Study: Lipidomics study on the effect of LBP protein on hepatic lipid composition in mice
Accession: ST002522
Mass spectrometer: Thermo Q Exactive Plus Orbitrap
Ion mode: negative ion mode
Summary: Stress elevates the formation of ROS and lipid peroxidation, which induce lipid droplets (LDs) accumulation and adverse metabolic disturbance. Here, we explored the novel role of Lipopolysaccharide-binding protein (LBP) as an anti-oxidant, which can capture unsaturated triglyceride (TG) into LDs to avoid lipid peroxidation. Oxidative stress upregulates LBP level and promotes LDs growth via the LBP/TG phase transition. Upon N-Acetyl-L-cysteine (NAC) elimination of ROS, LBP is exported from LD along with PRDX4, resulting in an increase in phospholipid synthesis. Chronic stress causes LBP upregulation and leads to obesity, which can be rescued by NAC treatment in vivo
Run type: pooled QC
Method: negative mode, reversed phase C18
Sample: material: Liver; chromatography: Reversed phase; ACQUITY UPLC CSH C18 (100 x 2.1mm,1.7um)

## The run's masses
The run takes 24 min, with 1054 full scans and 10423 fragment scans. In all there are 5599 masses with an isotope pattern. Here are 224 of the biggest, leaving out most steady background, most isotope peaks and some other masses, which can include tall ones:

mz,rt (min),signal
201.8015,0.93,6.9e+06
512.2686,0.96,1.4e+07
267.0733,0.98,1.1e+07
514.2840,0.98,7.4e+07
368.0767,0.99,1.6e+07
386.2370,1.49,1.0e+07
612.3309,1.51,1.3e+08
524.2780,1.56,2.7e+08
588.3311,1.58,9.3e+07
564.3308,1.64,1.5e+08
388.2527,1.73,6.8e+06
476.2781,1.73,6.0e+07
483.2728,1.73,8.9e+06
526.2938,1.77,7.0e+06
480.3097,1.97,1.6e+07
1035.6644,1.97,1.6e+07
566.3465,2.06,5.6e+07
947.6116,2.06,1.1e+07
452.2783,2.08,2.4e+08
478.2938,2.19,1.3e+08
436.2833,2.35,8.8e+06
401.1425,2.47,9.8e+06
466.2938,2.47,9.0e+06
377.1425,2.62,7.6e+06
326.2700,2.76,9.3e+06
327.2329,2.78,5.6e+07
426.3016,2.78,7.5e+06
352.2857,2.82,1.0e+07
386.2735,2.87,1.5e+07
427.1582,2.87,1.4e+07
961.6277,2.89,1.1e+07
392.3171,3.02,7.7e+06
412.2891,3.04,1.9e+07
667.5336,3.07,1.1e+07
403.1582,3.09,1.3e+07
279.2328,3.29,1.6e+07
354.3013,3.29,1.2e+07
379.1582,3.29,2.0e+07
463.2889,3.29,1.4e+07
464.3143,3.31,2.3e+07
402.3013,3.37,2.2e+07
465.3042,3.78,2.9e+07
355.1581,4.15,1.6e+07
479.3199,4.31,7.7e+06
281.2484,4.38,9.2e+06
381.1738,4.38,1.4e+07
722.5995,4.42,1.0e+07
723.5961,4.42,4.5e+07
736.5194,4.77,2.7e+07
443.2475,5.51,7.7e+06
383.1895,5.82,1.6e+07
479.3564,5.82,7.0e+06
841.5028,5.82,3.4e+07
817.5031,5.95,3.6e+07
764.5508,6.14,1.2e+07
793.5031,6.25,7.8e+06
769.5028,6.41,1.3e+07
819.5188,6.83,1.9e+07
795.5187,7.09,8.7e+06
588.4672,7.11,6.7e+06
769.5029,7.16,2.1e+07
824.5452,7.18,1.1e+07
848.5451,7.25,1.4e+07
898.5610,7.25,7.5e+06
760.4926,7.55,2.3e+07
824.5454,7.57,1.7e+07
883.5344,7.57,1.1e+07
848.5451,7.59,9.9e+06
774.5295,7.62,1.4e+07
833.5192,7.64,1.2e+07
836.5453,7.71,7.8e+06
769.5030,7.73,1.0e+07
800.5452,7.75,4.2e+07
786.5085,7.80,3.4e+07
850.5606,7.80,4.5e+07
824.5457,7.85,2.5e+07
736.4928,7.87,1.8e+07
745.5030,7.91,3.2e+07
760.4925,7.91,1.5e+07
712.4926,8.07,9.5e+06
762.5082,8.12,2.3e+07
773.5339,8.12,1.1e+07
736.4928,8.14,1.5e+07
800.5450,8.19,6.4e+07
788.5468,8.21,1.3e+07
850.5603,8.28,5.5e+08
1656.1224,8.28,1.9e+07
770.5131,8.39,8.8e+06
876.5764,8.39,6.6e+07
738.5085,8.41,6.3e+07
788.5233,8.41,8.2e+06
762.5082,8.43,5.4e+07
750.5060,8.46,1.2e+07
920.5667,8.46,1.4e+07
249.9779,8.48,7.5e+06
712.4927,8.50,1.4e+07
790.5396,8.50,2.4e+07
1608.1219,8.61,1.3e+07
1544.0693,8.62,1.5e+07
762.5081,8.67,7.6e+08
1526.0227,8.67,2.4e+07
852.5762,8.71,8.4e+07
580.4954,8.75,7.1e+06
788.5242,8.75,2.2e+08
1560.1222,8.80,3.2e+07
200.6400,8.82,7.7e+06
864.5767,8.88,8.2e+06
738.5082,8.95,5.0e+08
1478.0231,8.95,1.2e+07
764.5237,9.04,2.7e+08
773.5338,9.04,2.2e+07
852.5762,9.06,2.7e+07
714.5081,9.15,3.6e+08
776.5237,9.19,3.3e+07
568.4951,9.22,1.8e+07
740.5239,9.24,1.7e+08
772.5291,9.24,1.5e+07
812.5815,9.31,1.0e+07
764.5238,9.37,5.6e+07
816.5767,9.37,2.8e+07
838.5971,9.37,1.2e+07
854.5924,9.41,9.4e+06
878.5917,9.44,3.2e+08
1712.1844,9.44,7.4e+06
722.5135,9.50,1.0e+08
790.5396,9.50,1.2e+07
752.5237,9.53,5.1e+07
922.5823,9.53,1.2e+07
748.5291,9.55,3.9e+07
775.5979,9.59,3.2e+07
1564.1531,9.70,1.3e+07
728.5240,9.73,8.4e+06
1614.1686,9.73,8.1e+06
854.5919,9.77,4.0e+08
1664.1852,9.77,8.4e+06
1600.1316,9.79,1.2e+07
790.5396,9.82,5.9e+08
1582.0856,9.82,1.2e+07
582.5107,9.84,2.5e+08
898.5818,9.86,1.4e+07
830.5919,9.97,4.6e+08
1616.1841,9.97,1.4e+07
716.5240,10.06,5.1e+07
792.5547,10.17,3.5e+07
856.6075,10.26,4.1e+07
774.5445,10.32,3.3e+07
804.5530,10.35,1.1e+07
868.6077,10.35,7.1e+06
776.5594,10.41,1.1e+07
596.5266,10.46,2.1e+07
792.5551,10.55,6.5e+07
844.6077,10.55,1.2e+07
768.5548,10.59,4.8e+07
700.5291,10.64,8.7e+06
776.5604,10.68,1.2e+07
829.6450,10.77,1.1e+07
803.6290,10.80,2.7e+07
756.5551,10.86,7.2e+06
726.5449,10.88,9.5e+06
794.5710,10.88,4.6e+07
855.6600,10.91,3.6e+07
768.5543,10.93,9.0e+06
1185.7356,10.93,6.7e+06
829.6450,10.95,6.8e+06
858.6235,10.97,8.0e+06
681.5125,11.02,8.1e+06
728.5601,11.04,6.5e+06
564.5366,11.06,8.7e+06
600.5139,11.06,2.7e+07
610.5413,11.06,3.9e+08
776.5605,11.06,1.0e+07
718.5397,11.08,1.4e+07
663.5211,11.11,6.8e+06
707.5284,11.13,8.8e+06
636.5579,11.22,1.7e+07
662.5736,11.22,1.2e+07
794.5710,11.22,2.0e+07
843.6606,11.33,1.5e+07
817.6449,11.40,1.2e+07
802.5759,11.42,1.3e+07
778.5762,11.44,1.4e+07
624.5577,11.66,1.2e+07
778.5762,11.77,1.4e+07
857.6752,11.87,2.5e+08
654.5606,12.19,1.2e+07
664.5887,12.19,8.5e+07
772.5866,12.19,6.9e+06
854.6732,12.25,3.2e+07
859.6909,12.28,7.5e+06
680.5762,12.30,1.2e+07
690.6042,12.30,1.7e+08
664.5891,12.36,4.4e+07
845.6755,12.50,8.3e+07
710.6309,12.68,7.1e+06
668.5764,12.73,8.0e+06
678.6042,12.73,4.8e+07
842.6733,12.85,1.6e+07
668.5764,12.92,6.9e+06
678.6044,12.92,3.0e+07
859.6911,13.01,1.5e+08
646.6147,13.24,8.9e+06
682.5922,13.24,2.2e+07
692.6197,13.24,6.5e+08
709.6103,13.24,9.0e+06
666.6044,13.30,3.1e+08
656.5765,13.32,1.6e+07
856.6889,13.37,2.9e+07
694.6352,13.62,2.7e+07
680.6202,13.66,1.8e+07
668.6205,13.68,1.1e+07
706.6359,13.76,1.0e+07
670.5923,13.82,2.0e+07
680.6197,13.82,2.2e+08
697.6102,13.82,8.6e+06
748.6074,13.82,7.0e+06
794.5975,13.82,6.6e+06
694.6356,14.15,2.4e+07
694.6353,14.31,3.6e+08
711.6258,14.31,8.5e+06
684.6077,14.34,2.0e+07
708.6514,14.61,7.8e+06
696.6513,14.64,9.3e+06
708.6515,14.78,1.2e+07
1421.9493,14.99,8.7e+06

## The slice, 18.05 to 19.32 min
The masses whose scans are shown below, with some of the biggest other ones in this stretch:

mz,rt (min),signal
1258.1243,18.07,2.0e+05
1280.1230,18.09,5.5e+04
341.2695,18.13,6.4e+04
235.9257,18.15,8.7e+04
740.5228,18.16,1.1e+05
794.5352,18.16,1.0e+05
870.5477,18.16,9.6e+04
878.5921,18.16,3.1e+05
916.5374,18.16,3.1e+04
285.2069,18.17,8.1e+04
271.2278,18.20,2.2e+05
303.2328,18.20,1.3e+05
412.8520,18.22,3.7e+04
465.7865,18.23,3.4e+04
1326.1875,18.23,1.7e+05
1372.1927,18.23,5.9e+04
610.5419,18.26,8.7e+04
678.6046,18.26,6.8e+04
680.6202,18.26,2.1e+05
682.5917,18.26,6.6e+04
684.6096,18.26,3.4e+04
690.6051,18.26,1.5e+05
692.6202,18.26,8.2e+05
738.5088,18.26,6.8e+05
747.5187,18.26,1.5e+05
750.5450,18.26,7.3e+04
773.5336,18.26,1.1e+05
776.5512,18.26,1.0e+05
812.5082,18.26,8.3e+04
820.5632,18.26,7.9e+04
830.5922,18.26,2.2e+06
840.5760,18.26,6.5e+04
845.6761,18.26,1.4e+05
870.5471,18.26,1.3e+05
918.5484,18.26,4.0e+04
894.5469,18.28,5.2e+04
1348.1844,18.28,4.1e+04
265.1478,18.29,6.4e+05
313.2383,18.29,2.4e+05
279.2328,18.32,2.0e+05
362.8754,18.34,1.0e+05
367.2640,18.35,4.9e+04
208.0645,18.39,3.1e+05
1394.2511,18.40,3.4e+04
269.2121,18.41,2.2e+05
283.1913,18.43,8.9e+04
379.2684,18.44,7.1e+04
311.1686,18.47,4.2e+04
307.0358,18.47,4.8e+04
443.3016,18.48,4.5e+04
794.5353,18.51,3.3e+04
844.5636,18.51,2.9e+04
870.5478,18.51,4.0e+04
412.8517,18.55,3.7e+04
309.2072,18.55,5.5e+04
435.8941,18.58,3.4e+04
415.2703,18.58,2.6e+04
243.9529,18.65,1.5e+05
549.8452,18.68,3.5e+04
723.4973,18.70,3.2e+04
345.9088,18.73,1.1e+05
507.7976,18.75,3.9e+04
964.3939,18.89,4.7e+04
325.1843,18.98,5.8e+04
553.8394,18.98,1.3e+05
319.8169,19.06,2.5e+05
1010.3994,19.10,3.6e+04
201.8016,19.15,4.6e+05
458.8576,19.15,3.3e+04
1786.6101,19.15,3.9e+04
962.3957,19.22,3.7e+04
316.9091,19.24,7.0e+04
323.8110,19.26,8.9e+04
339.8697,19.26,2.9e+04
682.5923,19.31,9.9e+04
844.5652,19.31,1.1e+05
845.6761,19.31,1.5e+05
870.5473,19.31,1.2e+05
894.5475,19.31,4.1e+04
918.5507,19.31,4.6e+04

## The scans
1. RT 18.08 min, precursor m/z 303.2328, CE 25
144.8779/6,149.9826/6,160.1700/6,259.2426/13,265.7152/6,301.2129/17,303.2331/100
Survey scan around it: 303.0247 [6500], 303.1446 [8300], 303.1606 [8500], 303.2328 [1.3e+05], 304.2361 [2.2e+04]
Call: Best ion formula, uncertain: C20H31O2-. May be an in-source fragment.

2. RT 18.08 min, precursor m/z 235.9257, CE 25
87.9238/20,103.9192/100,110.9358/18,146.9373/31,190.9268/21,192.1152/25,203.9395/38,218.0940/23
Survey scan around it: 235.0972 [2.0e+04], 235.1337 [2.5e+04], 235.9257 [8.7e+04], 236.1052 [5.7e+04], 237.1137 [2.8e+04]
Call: Likely inorganic or metal-containing ion.

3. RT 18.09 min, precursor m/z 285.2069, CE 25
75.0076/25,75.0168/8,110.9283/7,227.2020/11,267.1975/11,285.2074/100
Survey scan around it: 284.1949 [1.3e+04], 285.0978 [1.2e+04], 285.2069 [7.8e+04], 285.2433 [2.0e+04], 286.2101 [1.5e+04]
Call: Composition C16H29O4-; not identified further. A better scan would help confirm this.

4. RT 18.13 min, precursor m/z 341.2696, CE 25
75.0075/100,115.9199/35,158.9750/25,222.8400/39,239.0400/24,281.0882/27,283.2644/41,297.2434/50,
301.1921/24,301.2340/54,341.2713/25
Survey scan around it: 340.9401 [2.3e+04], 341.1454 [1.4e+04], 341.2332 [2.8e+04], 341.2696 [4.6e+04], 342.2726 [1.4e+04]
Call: Best ion formula, uncertain: C20H37O4-. This ion alone may not settle the call. The spectrum may be mixed.

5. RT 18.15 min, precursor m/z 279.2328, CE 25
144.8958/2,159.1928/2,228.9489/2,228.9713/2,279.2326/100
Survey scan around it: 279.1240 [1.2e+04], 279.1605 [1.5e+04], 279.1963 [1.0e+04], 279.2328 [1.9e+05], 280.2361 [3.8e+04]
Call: Best ion formula, uncertain: C18H31O2-. May be an in-source fragment.

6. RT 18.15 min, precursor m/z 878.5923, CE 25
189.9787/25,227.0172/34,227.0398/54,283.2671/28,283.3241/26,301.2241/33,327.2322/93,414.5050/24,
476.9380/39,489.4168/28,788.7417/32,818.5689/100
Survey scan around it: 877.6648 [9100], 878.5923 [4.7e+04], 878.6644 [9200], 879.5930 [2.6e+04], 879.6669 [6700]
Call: Likely the lipid PC 40:6 (C48H84NO8P, [M+HCOO]-).

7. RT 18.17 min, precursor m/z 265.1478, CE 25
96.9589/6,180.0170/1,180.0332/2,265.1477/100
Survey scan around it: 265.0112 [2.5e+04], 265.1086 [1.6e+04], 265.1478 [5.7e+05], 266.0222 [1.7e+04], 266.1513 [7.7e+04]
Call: Best ion formula, uncertain: C12H25O4S-.

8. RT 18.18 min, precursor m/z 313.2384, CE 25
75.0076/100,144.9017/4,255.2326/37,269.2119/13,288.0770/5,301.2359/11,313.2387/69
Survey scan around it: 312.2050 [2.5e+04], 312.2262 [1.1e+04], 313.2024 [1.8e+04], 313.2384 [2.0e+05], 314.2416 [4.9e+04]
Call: Likely formula C18H34O4 ([M-H]-, ion C18H33O4-).

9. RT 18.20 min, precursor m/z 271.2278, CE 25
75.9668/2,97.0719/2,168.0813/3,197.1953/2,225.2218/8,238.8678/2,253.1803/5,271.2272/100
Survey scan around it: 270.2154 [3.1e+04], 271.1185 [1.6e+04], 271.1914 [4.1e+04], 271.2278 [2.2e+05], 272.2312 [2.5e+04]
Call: Composition C16H31O3-; not identified further.

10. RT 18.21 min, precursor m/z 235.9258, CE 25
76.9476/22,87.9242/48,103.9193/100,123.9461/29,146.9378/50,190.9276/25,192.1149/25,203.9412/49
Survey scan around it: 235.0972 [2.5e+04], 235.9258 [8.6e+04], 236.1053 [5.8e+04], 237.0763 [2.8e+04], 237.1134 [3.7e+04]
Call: Likely inorganic or metal-containing ion.

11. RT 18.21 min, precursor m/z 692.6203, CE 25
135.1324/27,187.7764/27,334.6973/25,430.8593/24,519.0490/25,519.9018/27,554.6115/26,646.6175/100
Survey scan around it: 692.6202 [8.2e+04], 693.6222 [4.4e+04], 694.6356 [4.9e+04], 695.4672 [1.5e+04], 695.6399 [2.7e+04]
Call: Best ion formula, uncertain: C43H82NO5-. Much of the strong signal is not assigned to this ion.

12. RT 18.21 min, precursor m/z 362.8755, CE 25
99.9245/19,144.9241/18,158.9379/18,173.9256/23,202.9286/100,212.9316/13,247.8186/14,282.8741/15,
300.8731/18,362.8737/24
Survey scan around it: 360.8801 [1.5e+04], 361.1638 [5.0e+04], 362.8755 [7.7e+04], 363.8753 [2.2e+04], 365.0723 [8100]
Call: Likely inorganic or metal-containing ion.

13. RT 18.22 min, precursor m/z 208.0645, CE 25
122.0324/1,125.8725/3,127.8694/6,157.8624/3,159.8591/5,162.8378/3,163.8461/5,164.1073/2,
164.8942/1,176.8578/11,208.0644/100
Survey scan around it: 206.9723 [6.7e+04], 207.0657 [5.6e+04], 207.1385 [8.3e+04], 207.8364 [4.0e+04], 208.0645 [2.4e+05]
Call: Likely inorganic or metal-containing ion.

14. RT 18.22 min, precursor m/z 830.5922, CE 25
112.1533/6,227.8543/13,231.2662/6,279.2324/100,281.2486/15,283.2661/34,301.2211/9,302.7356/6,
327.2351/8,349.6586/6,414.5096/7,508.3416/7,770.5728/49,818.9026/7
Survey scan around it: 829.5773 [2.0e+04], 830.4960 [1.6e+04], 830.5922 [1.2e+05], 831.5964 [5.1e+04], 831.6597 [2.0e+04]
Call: Likely formula C44H84NO8P ([M+HCOO]-, ion C45H85NO10P-). Class: Glycerophospholipids. A better scan would help confirm this.
Peak assignments:
279.2324 = C18H31O2-
281.2486 = C18H33O2-
508.3416 = C25H51NO7P-

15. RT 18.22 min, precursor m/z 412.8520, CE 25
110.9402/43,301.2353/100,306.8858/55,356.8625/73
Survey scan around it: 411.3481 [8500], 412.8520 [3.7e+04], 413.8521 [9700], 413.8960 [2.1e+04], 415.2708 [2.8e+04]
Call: Likely inorganic or metal-containing ion.

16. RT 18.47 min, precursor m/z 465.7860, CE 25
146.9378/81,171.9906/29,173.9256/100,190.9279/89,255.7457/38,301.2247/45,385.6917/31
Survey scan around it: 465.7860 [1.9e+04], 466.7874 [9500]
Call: Likely inorganic or metal-containing ion.

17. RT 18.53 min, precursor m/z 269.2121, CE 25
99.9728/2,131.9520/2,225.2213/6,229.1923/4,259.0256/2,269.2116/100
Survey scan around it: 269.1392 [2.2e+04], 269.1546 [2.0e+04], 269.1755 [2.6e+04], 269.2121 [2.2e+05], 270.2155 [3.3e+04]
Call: Composition C16H29O3-; not identified further.

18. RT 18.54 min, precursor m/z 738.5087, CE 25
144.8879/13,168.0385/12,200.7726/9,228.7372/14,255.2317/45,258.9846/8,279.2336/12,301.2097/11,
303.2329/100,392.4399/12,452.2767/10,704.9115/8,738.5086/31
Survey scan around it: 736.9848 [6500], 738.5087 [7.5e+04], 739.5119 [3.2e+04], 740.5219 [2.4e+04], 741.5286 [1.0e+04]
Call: Likely formula C41H74NO8P ([M-H]-, ion C41H73NO8P-). Class: Glycerophospholipids.
Peak assignments:
279.2336 = C18H31O2-
303.2329 = C20H31O2-
452.2767 = C21H43NO7P-
738.5086 = C41H73NO8P- (precursor)

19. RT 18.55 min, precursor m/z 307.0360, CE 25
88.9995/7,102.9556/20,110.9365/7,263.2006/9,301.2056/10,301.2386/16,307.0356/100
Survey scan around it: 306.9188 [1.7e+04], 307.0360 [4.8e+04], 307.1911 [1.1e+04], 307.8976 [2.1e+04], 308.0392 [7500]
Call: Likely inorganic or metal-containing ion. A better scan would help confirm this.

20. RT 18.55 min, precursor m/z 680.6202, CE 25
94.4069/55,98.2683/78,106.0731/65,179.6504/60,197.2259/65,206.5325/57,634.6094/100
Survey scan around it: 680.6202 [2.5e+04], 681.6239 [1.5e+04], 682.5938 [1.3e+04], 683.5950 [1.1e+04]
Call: Best ion formula, uncertain: C42H82NO5-. Much of the strong signal is not assigned to this ion.

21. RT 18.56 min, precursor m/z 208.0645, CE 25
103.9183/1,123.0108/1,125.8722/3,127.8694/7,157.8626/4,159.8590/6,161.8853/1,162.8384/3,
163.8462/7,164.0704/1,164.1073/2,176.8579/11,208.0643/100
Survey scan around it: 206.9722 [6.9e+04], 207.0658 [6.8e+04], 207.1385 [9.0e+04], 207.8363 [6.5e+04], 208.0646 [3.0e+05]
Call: Likely inorganic or metal-containing ion.

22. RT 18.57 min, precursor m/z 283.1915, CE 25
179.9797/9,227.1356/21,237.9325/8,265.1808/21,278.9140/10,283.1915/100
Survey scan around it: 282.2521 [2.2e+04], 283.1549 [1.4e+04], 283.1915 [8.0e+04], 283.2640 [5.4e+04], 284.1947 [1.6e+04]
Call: Best ion formula, uncertain: C16H27O4-. The spectrum may be mixed.

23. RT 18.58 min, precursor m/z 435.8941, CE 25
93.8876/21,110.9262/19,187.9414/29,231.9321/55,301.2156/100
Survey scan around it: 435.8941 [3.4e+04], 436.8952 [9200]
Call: Likely inorganic or metal-containing ion.

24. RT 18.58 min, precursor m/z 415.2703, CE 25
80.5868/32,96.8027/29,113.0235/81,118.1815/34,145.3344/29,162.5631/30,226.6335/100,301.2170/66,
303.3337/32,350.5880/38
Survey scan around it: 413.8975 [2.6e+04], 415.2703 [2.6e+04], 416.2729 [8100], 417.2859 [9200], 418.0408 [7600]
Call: Best ion formula, uncertain: C22H39O7-. A better scan would help confirm this. Much of the strong signal is not assigned to this ion.

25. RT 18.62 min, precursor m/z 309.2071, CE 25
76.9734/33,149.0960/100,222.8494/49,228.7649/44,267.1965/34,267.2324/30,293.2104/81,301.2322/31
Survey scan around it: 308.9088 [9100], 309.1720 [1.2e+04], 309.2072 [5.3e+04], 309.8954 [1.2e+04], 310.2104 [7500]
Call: Best ion formula, uncertain: C18H29O4-.

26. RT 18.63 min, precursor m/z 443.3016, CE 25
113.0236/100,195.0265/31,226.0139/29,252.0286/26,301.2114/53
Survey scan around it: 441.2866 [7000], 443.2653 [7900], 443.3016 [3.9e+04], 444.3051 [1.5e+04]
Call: Best ion formula, uncertain: C24H43O7-.

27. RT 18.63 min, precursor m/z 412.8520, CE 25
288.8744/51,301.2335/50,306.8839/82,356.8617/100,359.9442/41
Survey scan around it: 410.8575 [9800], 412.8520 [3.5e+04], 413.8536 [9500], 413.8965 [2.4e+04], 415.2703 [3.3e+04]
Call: Likely inorganic or metal-containing ion.

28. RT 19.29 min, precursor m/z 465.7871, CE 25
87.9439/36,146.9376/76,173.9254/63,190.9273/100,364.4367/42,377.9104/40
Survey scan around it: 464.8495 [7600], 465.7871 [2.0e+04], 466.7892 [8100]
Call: Likely inorganic or metal-containing ion.

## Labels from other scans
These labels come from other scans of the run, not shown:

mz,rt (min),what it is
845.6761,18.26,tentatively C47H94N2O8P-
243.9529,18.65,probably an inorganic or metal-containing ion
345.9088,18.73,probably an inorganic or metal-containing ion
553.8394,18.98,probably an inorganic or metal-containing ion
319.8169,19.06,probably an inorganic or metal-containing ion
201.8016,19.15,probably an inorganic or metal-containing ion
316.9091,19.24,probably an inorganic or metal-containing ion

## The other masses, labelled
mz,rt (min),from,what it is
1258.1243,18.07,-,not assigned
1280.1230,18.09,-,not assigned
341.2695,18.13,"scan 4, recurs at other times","tentatively C20H37O4- (the spectrum may be mixed) (perhaps background, or a peak's tail)"
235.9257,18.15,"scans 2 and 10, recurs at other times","probably an inorganic or metal-containing ion (perhaps background, or a peak's tail)"
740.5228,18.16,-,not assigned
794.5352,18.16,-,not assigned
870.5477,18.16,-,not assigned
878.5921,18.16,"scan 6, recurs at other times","likely PC 40:6, C48H84NO8P [M+HCOO]- (perhaps background, or a peak's tail)"
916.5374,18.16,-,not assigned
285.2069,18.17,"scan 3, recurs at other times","probably C16H29O4- (perhaps background, or a peak's tail)"
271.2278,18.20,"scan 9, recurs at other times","probably C16H31O3- (perhaps background, or a peak's tail)"
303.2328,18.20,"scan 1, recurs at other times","tentatively C20H31O2- (perhaps background, or a peak's tail)"
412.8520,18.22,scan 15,probably an inorganic or metal-containing ion
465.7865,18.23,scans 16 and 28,probably an inorganic or metal-containing ion
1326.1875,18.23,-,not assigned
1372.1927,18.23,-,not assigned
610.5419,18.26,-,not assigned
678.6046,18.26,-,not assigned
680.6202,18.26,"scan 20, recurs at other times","tentatively C42H82NO5- (the spectrum may be mixed) (perhaps background, or a peak's tail)"
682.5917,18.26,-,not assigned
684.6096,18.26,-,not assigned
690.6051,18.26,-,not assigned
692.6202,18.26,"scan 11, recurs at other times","tentatively C43H82NO5- (the spectrum may be mixed) (perhaps background, or a peak's tail)"
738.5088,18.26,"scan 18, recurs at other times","probably C41H74NO8P [M-H]- (perhaps background, or a peak's tail)"
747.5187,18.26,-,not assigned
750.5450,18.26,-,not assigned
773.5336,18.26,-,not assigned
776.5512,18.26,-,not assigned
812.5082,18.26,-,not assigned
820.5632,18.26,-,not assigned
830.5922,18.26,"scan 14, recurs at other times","probably C44H84NO8P [M+HCOO]- (perhaps background, or a peak's tail)"
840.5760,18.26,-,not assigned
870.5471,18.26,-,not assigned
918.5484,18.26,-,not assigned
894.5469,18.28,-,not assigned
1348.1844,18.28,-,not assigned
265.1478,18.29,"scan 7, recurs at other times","tentatively C12H25O4S- (perhaps background, or a peak's tail)"
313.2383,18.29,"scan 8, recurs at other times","probably C18H34O4 [M-H]- (perhaps background, or a peak's tail)"
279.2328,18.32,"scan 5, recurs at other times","tentatively C18H31O2- (perhaps background, or a peak's tail)"
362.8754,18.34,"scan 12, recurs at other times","probably an inorganic or metal-containing ion (perhaps background, or a peak's tail)"
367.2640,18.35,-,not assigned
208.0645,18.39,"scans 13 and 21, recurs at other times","probably an inorganic or metal-containing ion (perhaps background, or a peak's tail)"
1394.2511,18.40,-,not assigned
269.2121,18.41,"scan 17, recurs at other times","probably C16H29O3- (perhaps background, or a peak's tail)"
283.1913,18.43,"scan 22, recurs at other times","tentatively C16H27O4- (the spectrum may be mixed) (perhaps background, or a peak's tail)"
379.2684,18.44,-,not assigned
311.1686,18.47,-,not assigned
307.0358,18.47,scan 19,probably an inorganic or metal-containing ion
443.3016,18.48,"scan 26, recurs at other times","tentatively C24H43O7- (perhaps background, or a peak's tail)"
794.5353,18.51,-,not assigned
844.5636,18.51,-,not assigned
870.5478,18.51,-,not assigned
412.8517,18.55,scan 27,probably an inorganic or metal-containing ion
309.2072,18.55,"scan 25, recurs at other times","tentatively C18H29O4- (perhaps background, or a peak's tail)"
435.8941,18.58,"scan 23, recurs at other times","probably an inorganic or metal-containing ion (perhaps background, or a peak's tail)"
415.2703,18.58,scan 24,tentatively C22H39O7- (the spectrum may be mixed)
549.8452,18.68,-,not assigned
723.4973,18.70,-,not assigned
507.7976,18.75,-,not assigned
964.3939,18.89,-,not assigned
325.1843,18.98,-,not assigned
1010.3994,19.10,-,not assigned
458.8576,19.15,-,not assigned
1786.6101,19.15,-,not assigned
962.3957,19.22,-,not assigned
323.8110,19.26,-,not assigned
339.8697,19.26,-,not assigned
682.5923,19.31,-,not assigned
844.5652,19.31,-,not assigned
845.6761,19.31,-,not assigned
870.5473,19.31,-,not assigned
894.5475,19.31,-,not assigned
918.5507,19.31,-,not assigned